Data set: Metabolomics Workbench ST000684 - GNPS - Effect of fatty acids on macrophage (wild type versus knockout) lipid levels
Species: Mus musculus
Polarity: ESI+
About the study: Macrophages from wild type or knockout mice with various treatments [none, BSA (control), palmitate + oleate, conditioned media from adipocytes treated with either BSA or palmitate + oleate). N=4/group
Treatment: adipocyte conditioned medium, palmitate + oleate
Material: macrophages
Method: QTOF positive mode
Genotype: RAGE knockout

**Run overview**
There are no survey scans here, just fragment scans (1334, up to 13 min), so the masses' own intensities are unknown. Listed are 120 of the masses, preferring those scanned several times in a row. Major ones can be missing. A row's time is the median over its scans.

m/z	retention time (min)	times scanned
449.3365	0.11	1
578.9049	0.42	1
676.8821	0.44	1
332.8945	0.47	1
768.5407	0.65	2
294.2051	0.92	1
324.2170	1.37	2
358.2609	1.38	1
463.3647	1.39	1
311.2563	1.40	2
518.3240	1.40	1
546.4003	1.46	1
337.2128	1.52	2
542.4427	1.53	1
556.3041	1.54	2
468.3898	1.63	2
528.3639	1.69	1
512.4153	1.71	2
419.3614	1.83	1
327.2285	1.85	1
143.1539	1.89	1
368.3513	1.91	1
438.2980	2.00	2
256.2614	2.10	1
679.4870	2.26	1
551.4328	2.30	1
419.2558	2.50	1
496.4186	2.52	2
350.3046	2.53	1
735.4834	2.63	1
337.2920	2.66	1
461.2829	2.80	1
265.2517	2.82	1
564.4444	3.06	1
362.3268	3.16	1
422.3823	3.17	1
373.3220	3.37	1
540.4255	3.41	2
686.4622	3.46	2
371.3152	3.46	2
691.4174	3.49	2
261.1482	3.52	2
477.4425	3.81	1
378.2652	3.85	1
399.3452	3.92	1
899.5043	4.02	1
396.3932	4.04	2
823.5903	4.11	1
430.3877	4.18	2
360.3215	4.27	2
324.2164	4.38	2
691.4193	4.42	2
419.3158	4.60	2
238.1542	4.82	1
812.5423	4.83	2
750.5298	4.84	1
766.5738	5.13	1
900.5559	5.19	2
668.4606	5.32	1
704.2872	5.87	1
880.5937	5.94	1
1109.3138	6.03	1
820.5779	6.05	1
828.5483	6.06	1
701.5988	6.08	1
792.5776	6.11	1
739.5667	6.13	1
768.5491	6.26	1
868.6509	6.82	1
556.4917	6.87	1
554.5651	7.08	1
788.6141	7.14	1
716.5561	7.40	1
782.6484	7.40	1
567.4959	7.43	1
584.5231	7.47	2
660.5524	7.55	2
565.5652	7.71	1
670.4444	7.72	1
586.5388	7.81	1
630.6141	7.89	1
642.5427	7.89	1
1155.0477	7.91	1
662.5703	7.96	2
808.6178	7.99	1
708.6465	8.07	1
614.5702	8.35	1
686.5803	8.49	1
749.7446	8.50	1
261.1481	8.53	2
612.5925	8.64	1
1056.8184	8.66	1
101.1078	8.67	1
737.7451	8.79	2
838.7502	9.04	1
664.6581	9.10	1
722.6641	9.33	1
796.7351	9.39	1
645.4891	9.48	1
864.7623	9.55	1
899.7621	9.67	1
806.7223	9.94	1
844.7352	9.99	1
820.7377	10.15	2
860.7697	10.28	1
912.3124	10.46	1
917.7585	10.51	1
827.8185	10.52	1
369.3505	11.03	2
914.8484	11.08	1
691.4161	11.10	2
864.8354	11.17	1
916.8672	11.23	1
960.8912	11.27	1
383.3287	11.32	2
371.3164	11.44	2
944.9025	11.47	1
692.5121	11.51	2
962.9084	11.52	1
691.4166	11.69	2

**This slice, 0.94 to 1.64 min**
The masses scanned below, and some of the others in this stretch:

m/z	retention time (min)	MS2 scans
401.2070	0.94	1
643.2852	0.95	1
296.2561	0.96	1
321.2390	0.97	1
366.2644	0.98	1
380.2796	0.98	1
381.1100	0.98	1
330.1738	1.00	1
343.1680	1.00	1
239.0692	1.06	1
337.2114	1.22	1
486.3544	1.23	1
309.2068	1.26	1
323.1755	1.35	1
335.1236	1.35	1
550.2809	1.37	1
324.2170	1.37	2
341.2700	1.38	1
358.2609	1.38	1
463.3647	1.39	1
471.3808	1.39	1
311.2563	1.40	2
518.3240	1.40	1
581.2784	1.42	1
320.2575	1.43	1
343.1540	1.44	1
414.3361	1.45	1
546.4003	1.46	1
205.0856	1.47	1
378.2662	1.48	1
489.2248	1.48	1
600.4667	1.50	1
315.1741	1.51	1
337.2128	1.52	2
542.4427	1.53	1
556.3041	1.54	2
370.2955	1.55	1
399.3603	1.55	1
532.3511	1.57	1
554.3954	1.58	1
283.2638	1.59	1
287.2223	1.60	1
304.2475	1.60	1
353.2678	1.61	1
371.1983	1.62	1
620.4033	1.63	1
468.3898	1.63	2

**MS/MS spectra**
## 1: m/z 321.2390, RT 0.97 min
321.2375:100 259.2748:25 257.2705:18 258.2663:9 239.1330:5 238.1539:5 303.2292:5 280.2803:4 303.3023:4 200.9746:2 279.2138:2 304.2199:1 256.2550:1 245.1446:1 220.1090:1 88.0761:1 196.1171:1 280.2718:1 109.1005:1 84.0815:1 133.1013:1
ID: Ion formula C18H34NaO3+; adduct and structure open. This ion alone may not settle the call.

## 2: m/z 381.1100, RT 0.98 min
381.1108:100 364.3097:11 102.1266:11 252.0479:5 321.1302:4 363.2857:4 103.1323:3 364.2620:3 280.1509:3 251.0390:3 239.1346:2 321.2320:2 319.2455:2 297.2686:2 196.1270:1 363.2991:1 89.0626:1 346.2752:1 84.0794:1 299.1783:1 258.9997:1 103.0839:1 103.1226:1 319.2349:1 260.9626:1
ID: Small ions: 103.1226 C5H15N2+, 102.1266 C6H16N+, 84.0794 C5H10N+. No confident formula. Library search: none.

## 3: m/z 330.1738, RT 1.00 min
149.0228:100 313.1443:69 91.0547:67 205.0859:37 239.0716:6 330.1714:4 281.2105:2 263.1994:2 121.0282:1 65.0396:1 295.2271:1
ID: Small ions: 91.0547 C7H7+. Possible markers: 91.0547 (benzyl or tropylium). Candidate ion formulas, none certain: C16H28NO4S+, score 0.17. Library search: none.

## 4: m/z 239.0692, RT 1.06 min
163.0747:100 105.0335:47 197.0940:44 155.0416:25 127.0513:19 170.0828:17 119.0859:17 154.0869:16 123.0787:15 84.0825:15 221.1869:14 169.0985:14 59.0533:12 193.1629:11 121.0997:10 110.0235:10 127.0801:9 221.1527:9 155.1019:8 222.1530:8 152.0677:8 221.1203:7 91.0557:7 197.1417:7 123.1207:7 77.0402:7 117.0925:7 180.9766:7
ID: Small ions: 119.0859 C9H11+. No confident formula. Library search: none.

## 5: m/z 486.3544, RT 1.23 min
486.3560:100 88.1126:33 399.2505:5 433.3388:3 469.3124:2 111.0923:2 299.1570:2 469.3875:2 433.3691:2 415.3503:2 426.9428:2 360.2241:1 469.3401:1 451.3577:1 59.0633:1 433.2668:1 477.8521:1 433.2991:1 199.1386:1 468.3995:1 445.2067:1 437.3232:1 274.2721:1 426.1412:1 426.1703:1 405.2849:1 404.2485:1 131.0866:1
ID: Small ions: 111.0923 C6H11N2+, 88.1126 C5H14N+. Candidate ion formulas, none certain: C25H48N3O6+, score 0.08. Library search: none.

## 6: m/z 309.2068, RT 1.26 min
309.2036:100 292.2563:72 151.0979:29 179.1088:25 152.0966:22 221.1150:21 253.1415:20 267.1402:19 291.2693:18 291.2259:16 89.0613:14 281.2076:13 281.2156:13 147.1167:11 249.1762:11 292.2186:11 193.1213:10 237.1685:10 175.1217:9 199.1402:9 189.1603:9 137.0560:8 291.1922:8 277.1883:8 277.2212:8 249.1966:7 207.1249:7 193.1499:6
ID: Tentative composition C18H29O4+. A better scan would help confirm this.

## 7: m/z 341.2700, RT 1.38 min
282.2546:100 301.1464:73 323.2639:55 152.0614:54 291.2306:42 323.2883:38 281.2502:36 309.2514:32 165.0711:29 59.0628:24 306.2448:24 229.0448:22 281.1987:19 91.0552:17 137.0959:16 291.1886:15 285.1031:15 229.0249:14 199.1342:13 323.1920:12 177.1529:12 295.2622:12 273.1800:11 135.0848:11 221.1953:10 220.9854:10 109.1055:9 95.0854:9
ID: Tentative composition C20H37O4+. This spectrum alone may not be enough to confirm it.

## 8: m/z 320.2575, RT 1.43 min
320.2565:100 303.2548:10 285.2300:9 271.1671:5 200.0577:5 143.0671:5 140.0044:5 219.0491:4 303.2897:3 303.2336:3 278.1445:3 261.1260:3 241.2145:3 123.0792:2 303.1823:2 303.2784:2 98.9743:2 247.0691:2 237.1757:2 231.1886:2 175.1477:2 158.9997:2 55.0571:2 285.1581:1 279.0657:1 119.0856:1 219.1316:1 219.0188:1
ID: Ion formula C20H34NO2+; adduct and structure open.

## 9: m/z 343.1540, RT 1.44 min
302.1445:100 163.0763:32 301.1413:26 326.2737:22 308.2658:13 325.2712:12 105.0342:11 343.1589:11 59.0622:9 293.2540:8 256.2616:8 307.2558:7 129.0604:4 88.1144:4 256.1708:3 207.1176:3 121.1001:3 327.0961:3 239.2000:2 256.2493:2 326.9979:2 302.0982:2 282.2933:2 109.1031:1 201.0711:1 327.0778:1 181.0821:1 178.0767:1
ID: Tentative composition C20H23O5+.

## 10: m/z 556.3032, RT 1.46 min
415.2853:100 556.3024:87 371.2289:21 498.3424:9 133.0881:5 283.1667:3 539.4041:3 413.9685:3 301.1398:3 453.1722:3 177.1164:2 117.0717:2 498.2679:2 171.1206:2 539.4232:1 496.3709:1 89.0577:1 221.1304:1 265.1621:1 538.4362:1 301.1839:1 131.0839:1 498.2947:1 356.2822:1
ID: Tentative composition C28H47NO8P+. Class: Glycerophospholipids.
Peaks:
415.2853 = C26H39O4+ (loss of C2H8NO4P)
556.3024 = precursor

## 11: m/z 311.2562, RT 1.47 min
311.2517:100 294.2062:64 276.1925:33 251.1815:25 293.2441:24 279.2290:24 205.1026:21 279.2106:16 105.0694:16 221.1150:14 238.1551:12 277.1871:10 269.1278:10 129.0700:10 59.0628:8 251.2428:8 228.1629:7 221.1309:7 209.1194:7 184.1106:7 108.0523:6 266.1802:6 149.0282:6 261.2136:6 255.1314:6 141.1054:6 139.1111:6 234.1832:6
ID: Tentative composition C19H35O3+. A better scan would help confirm this.

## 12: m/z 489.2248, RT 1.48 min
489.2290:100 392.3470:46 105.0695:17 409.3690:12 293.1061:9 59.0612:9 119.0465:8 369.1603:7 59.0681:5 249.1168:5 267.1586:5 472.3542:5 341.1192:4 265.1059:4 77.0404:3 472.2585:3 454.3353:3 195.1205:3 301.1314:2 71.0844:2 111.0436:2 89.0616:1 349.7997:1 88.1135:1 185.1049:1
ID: Small ions: 105.0695 C8H9+, 59.0612 C2H7N2+. No confident formula. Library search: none.

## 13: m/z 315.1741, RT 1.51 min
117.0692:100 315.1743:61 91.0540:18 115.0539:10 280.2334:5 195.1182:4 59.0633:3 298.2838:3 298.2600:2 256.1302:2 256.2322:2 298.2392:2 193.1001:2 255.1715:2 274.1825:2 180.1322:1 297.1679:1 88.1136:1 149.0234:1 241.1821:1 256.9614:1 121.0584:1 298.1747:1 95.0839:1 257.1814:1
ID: Small ions: 117.0692 C9H9+, 115.0539 C9H7+, 91.0540 C7H7+. Possible markers: 91.0540 (benzyl or tropylium). Candidate ion formulas, none certain: C23H23O+, score 0.47. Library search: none.

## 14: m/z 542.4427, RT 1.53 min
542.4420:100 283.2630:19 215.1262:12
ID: Tentative composition C31H60NO6+.
Ranked candidates for C31H60NO6 [M]+:
CCCCCCCCCCCCCCCC(=O)OCC[N+](C)(C)CCOC(=O)CCCCCCCC(=O)O (in silico) 0.15
not listed 0.85
Peaks:
215.1262 = C11H19O4+
283.2630 = C18H35O2+
542.4420 = precursor

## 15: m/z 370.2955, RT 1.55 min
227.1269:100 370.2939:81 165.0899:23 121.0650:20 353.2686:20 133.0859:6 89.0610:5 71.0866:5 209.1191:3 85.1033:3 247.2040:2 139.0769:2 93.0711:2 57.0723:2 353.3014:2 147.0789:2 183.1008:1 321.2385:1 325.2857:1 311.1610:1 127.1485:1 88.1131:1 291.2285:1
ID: C21H40NO4+; most likely C21H36O4 as [M+NH4]+. No structure assigned.
Ranked candidates for C21H36O4 [M+NH4]+:
CCCCCCC(C)(C)c1ccc(OCCOCCOCCO)cc1 0.43
2-[2-[2-(4-nonylphenoxy)ethoxy]ethoxy]ethanol, CCCCCCCCCc1ccc(OCCOCCOCCO)cc1 0.03
not listed 0.54
Peaks:
121.0650 = C8H9O+
165.0899 = C10H13O2+
227.1269 = C12H19O4+ (loss of C9H21N)
353.2686 = C21H37O4+ (loss of NH3)
370.2939 = precursor

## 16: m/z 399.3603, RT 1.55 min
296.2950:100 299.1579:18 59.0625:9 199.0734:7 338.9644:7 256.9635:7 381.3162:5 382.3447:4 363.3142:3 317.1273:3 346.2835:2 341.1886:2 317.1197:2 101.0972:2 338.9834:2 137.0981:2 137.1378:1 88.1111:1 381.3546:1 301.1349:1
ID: Likely pendecamaine, CCCCCCCCCCCCCCCC(=O)NCCC[N+](C)(C)CC(=O)[O-] or a close isomer (C23H46N2O3, [M+H]+).
Peaks:
296.2950 = C19H38NO+ (loss of C4H9NO2)

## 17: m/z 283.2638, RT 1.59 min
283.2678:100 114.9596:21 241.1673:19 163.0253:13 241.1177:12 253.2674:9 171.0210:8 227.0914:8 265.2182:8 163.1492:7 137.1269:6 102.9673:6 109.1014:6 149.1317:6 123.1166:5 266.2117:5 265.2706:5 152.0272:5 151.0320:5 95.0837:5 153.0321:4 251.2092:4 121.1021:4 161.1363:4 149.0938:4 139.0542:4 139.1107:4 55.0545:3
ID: Tentative composition C18H35O2+. A better scan would help confirm this.

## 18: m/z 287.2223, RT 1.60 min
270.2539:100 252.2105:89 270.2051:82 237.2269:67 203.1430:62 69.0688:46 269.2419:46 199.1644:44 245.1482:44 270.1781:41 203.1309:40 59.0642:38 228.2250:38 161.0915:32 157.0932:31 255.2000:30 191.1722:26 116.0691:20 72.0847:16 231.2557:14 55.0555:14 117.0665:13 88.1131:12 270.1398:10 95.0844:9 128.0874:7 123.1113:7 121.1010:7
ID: Tentative composition C16H31O4+. A better scan would help confirm this.

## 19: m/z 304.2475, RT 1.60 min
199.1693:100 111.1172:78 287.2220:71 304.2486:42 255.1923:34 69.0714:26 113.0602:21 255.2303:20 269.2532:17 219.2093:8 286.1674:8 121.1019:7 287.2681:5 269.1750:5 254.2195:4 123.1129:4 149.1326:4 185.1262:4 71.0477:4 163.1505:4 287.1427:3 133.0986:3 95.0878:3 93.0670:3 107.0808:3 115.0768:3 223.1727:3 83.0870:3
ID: Likely 2,2,4-Trimethyl-1,3-pentadienol diisobutyrate, CC(C)C(=O)OCC(C)(C)C(OC(=O)C(C)C)C(C)C (C16H30O4, [M+NH4]+).
Ranked candidates for C16H30O4 [M+NH4]+:
2,2,4-Trimethyl-1,3-pentadienol diisobutyrate, CC(C)C(=O)OCC(C)(C)C(OC(=O)C(C)C)C(C)C 0.84
not listed 0.16
Peaks:
111.1172 = C8H15+ (loss of C8H19NO4)
113.0602 = C6H9O2+
121.1019 = C9H13+
199.1693 = C12H23O2+ (loss of C4H11NO2)
287.2220 = C16H31O4+ (loss of NH3)
304.2486 = precursor

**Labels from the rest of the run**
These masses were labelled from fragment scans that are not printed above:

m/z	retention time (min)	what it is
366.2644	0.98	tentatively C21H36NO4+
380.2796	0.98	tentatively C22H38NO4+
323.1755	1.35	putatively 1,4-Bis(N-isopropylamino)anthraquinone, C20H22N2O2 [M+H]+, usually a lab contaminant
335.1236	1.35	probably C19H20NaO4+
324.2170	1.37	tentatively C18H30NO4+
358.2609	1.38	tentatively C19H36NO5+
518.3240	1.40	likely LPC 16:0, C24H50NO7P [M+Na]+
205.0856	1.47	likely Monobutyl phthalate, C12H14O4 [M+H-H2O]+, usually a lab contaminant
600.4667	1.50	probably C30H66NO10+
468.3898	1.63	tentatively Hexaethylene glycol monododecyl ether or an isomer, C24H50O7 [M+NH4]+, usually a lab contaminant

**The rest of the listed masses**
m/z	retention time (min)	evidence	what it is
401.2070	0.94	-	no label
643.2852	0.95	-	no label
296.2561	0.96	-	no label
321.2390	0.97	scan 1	probably C18H34NaO3+
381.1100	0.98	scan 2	no label
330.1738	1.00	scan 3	no label
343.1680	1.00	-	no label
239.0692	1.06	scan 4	no label
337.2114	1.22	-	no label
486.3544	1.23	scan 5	no label
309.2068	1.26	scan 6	tentatively C18H29O4+
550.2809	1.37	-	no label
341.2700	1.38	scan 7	tentatively C20H37O4+
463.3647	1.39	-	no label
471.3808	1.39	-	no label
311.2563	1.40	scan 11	tentatively C19H35O3+
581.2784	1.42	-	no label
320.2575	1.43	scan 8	probably C20H34NO2+
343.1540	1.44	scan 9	tentatively C20H23O5+
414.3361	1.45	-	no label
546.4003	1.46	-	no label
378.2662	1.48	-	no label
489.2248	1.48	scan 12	no label
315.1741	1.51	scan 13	no label
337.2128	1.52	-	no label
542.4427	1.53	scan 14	tentatively C31H60NO6+
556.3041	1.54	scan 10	tentatively C28H47NO8P+
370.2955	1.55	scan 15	probably C21H36O4 [M+NH4]+
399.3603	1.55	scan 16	likely pendecamaine or an isomer, C23H46N2O3 [M+H]+, usually a lab contaminant
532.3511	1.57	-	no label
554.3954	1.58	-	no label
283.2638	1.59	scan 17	tentatively C18H35O2+
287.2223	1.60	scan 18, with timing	probably [M+H]+ of the molecule that gives 304.2475 (C16H30O4), usually a lab contaminant
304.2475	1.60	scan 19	likely 2,2,4-Trimethyl-1,3-pentadienol diisobutyrate, C16H30O4 [M+NH4]+, usually a lab contaminant
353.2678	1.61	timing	probably [M+H]+ of the molecule that gives 370.2955 (C21H36O4)
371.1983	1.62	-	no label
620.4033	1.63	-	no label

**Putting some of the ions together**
- At 1.55 min, 2 masses probably come from one molecule, C21H36O4: 370.2955 [M+NH4]+ and 353.2678 [M+H]+.
- At 1.60 min, 2 masses probably come from one molecule, likely 2,2,4-Trimethyl-1,3-pentadienol diisobutyrate (C16H30O4), usually a lab contaminant: 304.2475 [M+NH4]+ and 287.2223 [M+H]+.